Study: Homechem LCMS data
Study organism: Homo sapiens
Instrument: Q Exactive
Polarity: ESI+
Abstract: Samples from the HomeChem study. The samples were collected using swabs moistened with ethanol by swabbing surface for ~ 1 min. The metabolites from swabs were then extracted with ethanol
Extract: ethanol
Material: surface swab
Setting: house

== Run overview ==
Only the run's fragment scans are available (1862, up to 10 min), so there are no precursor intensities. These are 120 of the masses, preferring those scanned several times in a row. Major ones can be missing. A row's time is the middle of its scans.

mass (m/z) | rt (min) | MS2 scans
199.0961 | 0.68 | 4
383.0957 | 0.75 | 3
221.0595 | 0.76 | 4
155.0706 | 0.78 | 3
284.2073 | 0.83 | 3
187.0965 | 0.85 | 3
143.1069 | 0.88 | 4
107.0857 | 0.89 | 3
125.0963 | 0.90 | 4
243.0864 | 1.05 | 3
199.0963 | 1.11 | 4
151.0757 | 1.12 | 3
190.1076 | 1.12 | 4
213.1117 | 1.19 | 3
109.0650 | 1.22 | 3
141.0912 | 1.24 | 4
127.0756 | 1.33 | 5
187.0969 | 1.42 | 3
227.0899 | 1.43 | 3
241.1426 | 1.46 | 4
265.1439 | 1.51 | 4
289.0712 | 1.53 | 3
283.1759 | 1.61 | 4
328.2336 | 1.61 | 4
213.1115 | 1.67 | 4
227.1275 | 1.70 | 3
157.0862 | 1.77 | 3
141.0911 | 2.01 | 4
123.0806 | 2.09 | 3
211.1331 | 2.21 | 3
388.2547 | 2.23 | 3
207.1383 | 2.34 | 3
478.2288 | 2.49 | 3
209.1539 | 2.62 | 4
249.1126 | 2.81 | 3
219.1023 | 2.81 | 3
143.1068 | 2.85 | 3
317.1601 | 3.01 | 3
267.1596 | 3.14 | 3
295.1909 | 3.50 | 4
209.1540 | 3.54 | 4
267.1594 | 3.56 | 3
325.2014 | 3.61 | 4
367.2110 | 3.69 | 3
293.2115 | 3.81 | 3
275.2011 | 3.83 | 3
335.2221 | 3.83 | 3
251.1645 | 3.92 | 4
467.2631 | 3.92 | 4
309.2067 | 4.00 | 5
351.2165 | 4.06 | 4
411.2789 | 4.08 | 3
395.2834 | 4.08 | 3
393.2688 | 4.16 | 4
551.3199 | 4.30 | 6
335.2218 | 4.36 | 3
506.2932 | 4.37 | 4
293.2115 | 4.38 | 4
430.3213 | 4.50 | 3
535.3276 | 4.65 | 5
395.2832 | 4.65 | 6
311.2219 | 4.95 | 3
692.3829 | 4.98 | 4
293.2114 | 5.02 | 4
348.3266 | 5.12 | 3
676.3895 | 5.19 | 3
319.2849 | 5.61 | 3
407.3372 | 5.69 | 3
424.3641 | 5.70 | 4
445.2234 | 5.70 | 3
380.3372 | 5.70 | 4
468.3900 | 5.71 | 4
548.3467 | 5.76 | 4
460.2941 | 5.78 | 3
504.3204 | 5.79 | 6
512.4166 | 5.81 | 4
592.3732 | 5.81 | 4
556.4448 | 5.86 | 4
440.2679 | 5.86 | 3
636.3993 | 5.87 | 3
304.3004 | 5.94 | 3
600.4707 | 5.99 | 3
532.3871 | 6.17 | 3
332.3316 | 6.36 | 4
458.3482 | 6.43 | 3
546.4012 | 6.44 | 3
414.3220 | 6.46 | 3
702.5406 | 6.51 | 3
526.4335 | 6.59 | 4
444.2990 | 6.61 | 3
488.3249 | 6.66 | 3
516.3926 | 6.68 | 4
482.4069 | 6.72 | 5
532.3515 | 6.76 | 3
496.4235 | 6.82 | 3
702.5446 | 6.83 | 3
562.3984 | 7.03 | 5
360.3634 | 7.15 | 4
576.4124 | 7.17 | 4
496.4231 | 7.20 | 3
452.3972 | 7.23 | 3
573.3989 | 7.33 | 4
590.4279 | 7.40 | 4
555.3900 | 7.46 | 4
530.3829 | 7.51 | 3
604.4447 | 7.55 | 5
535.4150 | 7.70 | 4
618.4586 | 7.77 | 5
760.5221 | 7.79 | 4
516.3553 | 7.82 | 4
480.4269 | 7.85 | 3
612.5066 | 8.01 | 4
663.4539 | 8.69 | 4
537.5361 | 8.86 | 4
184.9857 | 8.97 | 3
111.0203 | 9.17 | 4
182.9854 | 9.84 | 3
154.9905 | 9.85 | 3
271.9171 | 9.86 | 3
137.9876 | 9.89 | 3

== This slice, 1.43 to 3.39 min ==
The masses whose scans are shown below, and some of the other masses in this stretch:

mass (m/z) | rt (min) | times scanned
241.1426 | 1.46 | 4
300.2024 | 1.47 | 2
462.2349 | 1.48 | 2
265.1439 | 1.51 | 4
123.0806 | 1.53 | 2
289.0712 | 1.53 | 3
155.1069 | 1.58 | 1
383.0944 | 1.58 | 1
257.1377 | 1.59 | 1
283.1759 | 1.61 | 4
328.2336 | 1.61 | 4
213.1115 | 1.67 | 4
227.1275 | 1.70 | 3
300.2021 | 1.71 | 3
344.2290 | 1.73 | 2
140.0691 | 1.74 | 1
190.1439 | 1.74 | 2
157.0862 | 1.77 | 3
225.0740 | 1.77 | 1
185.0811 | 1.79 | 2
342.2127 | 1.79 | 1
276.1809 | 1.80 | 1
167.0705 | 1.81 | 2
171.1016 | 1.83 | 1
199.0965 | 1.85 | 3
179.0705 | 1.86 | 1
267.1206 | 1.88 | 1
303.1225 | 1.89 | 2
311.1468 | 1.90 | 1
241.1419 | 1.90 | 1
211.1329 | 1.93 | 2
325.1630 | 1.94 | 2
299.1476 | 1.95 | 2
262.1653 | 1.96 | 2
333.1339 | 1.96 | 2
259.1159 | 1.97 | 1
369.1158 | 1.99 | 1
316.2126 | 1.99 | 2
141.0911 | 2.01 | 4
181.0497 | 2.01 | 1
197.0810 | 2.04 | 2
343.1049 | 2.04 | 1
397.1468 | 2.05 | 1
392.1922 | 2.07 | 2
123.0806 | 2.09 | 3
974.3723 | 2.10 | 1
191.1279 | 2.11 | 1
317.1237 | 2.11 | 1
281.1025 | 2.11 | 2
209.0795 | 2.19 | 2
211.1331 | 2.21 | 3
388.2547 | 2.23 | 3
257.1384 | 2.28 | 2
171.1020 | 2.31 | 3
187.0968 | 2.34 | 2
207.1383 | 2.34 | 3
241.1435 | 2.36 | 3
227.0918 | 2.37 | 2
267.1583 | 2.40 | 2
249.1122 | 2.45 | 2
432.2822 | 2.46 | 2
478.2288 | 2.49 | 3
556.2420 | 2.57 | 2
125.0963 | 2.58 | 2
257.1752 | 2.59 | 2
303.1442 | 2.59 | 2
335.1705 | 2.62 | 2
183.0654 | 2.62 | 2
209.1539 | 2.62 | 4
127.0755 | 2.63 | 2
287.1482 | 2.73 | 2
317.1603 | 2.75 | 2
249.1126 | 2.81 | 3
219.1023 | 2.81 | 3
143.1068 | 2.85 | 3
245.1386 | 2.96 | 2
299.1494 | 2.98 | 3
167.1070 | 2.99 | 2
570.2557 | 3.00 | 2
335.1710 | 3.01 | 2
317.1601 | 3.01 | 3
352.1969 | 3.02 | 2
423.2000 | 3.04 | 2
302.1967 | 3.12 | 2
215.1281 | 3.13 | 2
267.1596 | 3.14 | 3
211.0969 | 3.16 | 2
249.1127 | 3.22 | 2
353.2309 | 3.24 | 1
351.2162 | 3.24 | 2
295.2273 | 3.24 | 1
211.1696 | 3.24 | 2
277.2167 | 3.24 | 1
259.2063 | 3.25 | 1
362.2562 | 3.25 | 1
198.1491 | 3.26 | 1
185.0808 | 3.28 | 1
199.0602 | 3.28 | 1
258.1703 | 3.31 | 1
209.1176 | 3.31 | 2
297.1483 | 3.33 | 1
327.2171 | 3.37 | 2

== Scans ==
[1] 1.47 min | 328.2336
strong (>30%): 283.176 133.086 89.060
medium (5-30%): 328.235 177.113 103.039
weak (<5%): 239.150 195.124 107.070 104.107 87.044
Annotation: Precursor loses C2H7N to 283.176. Assigned product ions: 283.176 C12H27O7+, 133.086 C6H13O3+, 89.060 C4H9O2+. Tentatively CCOCCOCCOCCOCCOCCOCCO (C14H30O7, [M+NH4]+). Estimated probability 0.63. Class: Organooxygen compounds.
Structure candidates for C14H30O7 [M+NH4]+, most likely first:
CCOCCOCCOCCOCCOCCOCCO (63%)
none of these (37%)

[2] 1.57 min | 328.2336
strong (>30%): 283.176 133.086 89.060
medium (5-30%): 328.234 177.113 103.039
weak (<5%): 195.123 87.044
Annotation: Precursor loses C2H7N to 283.176. Peaks explained: 283.176 C12H27O7+, 133.086 C6H13O3+, 89.060 C4H9O2+. Tentatively CCOCCOCCOCCOCCOCCOCCO (C14H30O7, [M+NH4]+). Estimated probability 0.63. Class: Organooxygen compounds.
Structure candidates for C14H30O7 [M+NH4]+, most likely first:
CCOCCOCCOCCOCCOCCOCCO (63%)
none of these (37%)

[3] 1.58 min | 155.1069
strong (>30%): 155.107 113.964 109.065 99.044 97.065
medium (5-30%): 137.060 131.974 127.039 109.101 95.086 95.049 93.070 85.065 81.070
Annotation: Precursor loses CH2O2 to 109.101, C2H6O to 109.065, C4H8 to 99.044, C2H4O2 to 95.086. Likely formula C9H14O2 ([M+H]+, ion C9H15O2+). Estimated probability 0.85.

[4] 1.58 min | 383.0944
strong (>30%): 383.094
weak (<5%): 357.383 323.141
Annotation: Best ion formula, uncertain: C15H20NaO10+. A better scan would help confirm this.

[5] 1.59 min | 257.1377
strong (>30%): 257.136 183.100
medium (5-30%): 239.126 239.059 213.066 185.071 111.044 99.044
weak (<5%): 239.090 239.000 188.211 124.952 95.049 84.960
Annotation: Precursor loses H2O to 239.126. Fragments with one fitting formula: 111.044 C6H7O2+, 99.044 C5H7O2+, 95.049 C6H7O+.

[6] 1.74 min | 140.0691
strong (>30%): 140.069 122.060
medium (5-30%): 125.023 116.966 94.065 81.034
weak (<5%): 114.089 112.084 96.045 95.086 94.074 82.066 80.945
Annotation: Reads as inorganic or metal-containing ion. A better scan would help confirm this. Estimated probability 0.61.

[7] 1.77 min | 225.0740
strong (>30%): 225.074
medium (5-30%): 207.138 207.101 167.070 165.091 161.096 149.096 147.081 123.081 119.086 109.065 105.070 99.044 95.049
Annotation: Likely formula C9H14O5 ([M+Na]+, ion C9H14NaO5+). Estimated probability 0.75.

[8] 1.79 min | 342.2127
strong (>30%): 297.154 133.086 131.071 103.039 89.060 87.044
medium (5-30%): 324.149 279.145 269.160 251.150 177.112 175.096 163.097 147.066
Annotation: Precursor loses C2H7N to 297.154, C3H9NO2 to 251.150. [M+NH4]+ of C14H28O8; a weak lead is CCOC(=O)COCCOCCOCCOCCOCCO or something close to it. Estimated probability 0.51.
Structure candidates for C14H28O8 [M+NH4]+, most likely first:
CCOC(=O)COCCOCCOCCOCCOCCO (42%)
none of these (58%)

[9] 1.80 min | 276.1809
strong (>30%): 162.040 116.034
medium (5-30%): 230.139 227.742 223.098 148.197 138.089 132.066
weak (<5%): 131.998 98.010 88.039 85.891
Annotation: Peaks explained: 230.139 C11H20NO4+, 162.040 C5H8NO5+, 132.066 C5H10NO3+, 116.034 C4H6NO3+, 88.039 C3H6NO2+. Best ion formula, uncertain: C13H26NO5+. Estimated probability 0.81. Class: Carboxylic acids and derivatives.
Structure candidates for C13H25NO5 [M+H]+, most likely first:
4-methylpentyl 3-(2-methoxyethoxycarbonylamino)propanoate, COCCOC(=O)NCCC(=O)OCCCC(C)C (6%)
hexyl 3-(2-methoxyethoxycarbonylamino)propanoate, CCCCCCOC(=O)CCNC(=O)OCCOC (5%)
none of these (89%)

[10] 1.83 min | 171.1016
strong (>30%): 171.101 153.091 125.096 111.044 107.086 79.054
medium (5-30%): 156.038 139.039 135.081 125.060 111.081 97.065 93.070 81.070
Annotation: Precursor loses H2O to 153.091, 2 H2O to 135.081, CH2O2 to 125.096, CH2O2 + H2O to 107.086. Composition C9H15O3+; not identified further. A better scan would help confirm this. Estimated probability 0.98.

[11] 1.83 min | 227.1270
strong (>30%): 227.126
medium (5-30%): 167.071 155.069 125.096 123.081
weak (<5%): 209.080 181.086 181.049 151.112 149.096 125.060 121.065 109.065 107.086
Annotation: Precursor loses C2H6O to 181.086. Fragments with one fitting formula: 125.096 C8H13O+, 125.060 C7H9O2+, 123.081 C8H11O+, 109.065 C7H9O+, 107.086 C8H11+.

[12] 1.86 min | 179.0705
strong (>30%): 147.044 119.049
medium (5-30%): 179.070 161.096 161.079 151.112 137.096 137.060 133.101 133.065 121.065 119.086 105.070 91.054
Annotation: Precursor loses CH4O to 147.044, C2H4O2 to 119.049, C2H2O3 to 105.070. Assigned ions: 147.044 C9H7O2+, 119.049 C8H7O+, 105.070 C8H9+. [M+H]+ of C10H10O3; a weak lead is Methyl 4-hydroxycinnamate, COC(=O)C=Cc1ccc(O)cc1 or something close to it. Estimated probability 0.54.
Structure candidates for C10H10O3 [M+H]+, most likely first:
Methyl 4-hydroxycinnamate, COC(=O)C=Cc1ccc(O)cc1 (34%)
Coniferyl aldehyde, COc1cc(C=CC=O)ccc1O (7%)
none of these (59%)

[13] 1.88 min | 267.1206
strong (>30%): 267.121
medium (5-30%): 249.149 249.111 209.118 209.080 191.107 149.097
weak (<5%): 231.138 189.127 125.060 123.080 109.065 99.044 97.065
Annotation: Precursor loses H2O to 249.111. Assigned product ions: 249.111 C12H18NaO4+, 209.118 C12H17O3+, 209.080 C9H14NaO4+. Likely formula C12H20O5 ([M+Na]+, ion C12H20NaO5+). Estimated probability 0.74.

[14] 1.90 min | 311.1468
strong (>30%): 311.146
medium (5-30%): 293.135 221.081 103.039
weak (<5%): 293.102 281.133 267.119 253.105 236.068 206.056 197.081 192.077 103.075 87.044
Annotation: Best ion formula, uncertain: C14H24NaO6+. Estimated probability 0.69.

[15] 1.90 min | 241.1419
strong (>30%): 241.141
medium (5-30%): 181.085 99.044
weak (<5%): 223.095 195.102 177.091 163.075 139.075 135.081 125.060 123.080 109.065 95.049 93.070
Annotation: Fragments with one fitting formula: 135.081 C9H11O+, 123.080 C8H11O+, 109.065 C7H9O+, 99.044 C5H7O2+, 95.049 C6H7O+.

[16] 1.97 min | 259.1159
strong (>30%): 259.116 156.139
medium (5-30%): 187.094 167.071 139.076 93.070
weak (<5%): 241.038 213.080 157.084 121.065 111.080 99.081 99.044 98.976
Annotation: Best ion formula, uncertain: C10H20NaO6+. Another ion of the same compound would help confirm this.

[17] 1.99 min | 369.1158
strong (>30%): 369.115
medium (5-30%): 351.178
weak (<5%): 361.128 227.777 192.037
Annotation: Composition C15H22NaO9+; not identified further. A better scan would help confirm this.

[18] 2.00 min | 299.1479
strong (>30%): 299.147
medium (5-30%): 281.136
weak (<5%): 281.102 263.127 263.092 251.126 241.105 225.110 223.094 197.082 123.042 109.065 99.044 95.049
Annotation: Likely formula C13H24O6 ([M+Na]+, ion C13H24NaO6+). A better scan would help confirm this. Estimated probability 0.87.

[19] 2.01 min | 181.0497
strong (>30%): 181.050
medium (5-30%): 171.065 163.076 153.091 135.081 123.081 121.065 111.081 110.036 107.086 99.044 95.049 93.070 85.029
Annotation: Precursor loses C3H2O3 to 95.049. Peaks explained: 99.044 C5H7O2+, 95.049 C6H7O+, 93.070 C7H9+, 85.029 C4H5O2+. Composition C9H9O4+; not identified further.

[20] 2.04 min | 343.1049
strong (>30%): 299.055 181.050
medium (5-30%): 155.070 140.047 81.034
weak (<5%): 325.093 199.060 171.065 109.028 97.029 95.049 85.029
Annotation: [M+H-H2O]+ of C15H20O10; a weak lead is COc1cc(C(=O)OCC2OC(O)C(O)C(O)C2O)cc(OC)c1O or something close to it. Estimated probability 0.58. Class: Tannins.

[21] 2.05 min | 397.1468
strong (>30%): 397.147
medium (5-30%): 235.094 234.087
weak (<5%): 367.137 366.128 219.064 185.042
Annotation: Precursor loses C6H10O5 to 235.094. Assigned product ions: 367.137 C16H24NaO8+, 235.094 C11H16NaO4+, 185.042 C6H10NaO5+. [M+Na]+ of C17H26O9; a weak lead is Dihydrosyringin, COc1cc(CCCO)cc(OC)c1OC1OC(CO)C(O)C(O)C1O or something close to it. Estimated probability 0.54. Class: Organooxygen compounds.

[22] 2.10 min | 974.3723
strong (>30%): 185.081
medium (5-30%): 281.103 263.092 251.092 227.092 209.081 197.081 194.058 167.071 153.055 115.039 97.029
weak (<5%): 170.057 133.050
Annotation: Best ion formula, uncertain: C40H64NO26+. Estimated probability 0.67.

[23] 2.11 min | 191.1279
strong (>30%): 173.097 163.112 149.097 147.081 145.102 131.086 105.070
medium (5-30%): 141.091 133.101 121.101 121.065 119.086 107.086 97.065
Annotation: Composition C9H19O4+; not identified further. Another ion of the same compound would help confirm this.

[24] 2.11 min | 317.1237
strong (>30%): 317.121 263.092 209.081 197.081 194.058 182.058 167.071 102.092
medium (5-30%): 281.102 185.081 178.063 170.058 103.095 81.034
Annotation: Precursor loses 2 H2O to 281.102, 3 H2O to 263.092, C5H8O4 to 185.081. Fragments with one fitting formula: 102.092 C5H12NO+, 81.034 C5H5O+.

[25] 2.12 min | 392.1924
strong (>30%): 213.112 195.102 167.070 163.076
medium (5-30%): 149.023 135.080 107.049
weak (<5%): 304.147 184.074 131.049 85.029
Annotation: Comes out with scan 21, and the two masses fit one molecule, C17H26O9, as [M+Na]+ there and [M+NH4]+ here. [M+NH4]+ of C17H26O9; a weak lead is Dihydrosyringin, COc1cc(CCCO)cc(OC)c1OC1OC(CO)C(O)C(O)C1O or something close to it. Estimated probability 0.60. Class: Organooxygen compounds.

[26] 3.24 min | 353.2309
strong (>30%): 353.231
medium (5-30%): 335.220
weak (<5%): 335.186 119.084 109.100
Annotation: Composition C18H34NaO5+; not identified further. Estimated probability 0.93.

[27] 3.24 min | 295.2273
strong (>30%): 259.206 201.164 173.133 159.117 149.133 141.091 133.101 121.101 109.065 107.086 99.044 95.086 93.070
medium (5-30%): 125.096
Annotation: Composition C18H31O3+; not identified further. Estimated probability 1.00.

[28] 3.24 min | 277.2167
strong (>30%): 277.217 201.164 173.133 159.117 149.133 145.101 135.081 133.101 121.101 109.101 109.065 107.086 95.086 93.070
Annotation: Composition C18H29O2+; not identified further. Estimated probability 1.00.

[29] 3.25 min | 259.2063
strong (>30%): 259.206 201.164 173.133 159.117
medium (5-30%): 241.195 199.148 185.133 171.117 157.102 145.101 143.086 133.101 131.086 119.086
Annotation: Assigned product ions: 201.164 C15H21+, 173.133 C13H17+, 159.117 C12H15+, 145.101 C11H13+. Composition C18H27O+; not identified further. Estimated probability 1.00.

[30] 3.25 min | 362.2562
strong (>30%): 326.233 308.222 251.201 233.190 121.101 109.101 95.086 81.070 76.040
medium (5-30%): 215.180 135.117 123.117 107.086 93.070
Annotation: Assigned ions: 251.201 C16H27O2+, 95.086 C7H11+, 76.040 C2H6NO2+. Likely formula C18H35NO6 ([M+H]+, ion C18H36NO6+). Estimated probability 0.99. Class: Carboxylic acids and derivatives.
Structure candidates for C18H35NO6 [M+H]+, most likely first:
O=C(O)CNC(=O)CCCCCCCC(O)C(O)CCCCCCO (in silico) (16%)
none of these (84%)

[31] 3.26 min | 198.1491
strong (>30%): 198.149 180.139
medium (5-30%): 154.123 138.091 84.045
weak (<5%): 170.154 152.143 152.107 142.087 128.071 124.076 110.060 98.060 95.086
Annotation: Assigned ions: 180.139 C11H18NO+, 154.123 C9H16NO+. Composition C11H20NO2+; not identified further. Estimated probability 1.00.

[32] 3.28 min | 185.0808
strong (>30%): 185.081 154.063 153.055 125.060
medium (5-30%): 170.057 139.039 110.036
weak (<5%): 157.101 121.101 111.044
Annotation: [M+H]+ of 3,4,5-Trimethoxyphenol (C9H12O4); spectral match. COc1cc(O)cc(OC)c1OC. Compound class: Benzenoids > Phenols.

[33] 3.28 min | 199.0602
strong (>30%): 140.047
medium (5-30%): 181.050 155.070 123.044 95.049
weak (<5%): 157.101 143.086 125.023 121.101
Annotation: Putatively Syringic acid (C9H10O5, [M+H]+): COc1cc(C(=O)O)cc(OC)c1O

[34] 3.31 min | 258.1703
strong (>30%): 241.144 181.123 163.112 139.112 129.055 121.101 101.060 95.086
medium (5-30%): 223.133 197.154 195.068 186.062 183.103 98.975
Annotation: Peaks explained: 241.144 C13H21O4+, 181.123 C11H17O2+, 121.101 C9H13+, 95.086 C7H11+. Composition C13H24NO4+; not identified further. Estimated probability 1.00.

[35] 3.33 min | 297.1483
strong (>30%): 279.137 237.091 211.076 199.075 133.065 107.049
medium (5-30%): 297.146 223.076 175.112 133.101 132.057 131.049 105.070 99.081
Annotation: Likely formula C19H20O3 ([M+H]+, ion C19H21O3+). Estimated probability 0.94.

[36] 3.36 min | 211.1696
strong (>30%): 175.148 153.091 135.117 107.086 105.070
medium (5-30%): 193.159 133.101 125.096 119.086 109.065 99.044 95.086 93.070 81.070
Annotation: Likely formula C13H22O2 ([M+H]+, ion C13H23O2+). Estimated probability 0.90.
Structure candidates for C13H22O2 [M+H]+, most likely first:
CC(=O)CCC=C(C)CCC(=O)C(C)C (in silico) (9%)
C=C1CCC(O)C(C)(C)C1CCC(C)=O (7%)
4-(4-hydroxy-2,6,6-trimethylcyclohexen-1-yl)butan-2-one, CC(=O)CCC1=C(C)CC(O)CC1(C)C (4%)
none of these (80%)

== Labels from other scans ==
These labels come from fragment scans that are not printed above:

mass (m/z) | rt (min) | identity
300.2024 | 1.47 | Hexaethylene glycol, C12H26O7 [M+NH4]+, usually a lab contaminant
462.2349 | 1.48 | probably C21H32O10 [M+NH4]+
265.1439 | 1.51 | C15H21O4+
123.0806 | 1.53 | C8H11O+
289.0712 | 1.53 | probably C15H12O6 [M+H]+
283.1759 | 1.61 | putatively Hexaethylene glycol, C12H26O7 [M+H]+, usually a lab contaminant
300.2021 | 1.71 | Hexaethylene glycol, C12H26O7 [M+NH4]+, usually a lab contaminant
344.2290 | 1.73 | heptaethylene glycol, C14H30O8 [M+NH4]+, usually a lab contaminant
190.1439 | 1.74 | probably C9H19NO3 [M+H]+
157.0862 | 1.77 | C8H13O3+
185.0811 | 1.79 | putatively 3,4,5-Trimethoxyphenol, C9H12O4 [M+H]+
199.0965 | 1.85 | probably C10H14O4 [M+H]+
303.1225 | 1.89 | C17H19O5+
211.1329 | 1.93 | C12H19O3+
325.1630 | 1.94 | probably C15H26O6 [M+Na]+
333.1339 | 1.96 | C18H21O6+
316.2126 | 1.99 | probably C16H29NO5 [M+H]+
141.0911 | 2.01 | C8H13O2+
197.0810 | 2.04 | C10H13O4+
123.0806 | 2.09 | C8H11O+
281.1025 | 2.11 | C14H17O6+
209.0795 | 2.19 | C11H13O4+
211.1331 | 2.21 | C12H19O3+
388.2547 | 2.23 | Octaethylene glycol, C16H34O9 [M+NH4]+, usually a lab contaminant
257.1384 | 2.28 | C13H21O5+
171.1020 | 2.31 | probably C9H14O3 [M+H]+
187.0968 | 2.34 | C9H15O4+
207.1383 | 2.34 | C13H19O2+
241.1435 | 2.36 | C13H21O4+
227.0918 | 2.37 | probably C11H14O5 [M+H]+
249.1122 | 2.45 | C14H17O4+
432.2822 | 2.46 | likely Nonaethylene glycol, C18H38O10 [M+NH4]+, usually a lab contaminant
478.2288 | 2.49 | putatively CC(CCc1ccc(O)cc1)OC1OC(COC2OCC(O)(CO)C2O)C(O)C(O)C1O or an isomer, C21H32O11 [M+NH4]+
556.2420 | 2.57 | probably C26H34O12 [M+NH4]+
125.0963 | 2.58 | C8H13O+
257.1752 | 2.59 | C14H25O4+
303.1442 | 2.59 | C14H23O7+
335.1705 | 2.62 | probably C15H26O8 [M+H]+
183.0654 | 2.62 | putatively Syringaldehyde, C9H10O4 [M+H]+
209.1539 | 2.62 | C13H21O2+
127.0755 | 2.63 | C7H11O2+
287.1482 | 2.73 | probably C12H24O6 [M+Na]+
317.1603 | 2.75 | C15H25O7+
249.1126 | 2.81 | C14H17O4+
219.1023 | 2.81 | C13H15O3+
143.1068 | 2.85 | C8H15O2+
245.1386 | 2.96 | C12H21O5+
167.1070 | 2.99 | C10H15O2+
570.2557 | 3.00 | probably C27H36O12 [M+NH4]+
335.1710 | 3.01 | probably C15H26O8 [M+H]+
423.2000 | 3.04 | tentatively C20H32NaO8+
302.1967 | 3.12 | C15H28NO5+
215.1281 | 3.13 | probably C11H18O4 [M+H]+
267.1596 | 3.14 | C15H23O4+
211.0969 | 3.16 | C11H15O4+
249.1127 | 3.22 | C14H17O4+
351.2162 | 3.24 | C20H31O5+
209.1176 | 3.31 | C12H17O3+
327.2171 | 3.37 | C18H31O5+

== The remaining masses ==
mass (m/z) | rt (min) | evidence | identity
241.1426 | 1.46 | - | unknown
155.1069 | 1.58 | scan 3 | probably C9H14O2 [M+H]+
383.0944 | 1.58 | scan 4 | tentatively C15H20NaO10+
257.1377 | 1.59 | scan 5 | unknown
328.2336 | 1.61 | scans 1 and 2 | tentatively CCOCCOCCOCCOCCOCCOCCO, C14H30O7 [M+NH4]+, usually a lab contaminant
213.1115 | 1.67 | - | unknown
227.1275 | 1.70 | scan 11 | unknown
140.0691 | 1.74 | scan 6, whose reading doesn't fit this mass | unknown
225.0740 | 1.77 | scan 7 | probably C9H14O5 [M+Na]+
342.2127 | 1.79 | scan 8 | tentatively CCOC(=O)COCCOCCOCCOCCOCCO or an isomer, C14H28O8 [M+NH4]+, usually a lab contaminant
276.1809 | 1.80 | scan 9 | tentatively C13H26NO5+
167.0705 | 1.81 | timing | probably [M+H-2H2O]+ of the molecule that gives 225.0740 (C9H14O5)
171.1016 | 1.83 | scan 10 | probably C9H15O3+
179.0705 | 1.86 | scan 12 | tentatively Methyl 4-hydroxycinnamate or an isomer, C10H10O3 [M+H]+
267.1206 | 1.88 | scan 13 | probably C12H20O5 [M+Na]+
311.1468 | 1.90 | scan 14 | tentatively C14H24NaO6+
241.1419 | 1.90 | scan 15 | unknown
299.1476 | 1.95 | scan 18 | probably C13H24O6 [M+Na]+
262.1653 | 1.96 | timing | probably [M+NH4]+ of the molecule that gives 267.1206 (C12H20O5)
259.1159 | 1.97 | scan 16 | tentatively C10H20NaO6+
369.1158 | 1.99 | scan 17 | probably C15H22NaO9+
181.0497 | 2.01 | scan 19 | probably C9H9O4+
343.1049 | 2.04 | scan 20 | tentatively COc1cc(C(=O)OCC2OC(O)C(O)C(O)C2O)cc(OC)c1O or an isomer, C15H20O10 [M+H-H2O]+
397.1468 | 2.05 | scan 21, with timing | probably [M+Na]+ of the molecule that gives 392.1922 (tentatively Dihydrosyringin or an isomer)
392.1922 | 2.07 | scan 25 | tentatively Dihydrosyringin or an isomer, C17H26O9 [M+NH4]+
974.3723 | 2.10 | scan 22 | tentatively C40H64NO26+
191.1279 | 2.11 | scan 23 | probably C9H19O4+
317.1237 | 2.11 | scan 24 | unknown
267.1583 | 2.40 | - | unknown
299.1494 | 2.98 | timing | probably [M+H-2H2O]+ of the molecule that gives 335.1710 (C15H26O8)
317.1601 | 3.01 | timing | probably [M+H-H2O]+ of the molecule that gives 335.1710 (C15H26O8)
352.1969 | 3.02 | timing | probably [M+NH4]+ of the molecule that gives 335.1710 (C15H26O8)
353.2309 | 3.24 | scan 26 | C18H34NaO5+
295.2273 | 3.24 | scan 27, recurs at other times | C18H31O3+ (perhaps background, or a peak's tail)
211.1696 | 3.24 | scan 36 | probably C13H22O2 [M+H]+
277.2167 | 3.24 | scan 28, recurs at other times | C18H29O2+ (perhaps background, or a peak's tail)
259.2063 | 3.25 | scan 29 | C18H27O+
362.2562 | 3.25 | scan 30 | probably C18H35NO6 [M+H]+
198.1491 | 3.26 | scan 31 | C11H20NO2+
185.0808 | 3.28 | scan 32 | putatively 3,4,5-Trimethoxyphenol, C9H12O4 [M+H]+
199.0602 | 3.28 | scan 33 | putatively Syringic acid, C9H10O5 [M+H]+
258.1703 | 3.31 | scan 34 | C13H24NO4+
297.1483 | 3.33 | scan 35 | probably C19H20O3 [M+H]+

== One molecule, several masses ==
- At 1.77 min, 2 masses probably come from one molecule, C9H14O5: 225.0740 [M+Na]+ and 167.0705 [M+H-2H2O]+.
- At 1.88 min, 2 masses probably come from one molecule, C12H20O5: 267.1206 [M+Na]+ and 262.1653 [M+NH4]+.
- At 2.07 min, 2 masses probably come from one molecule, tentatively Dihydrosyringin or an isomer (C17H26O9): 392.1922 [M+NH4]+ and 397.1468 [M+Na]+.
- At 3.01 min, 4 masses probably come from one molecule, C15H26O8: 335.1710 [M+H]+, 352.1969 [M+NH4]+, 317.1601 [M+H-H2O]+ and 299.1494 [M+H-2H2O]+.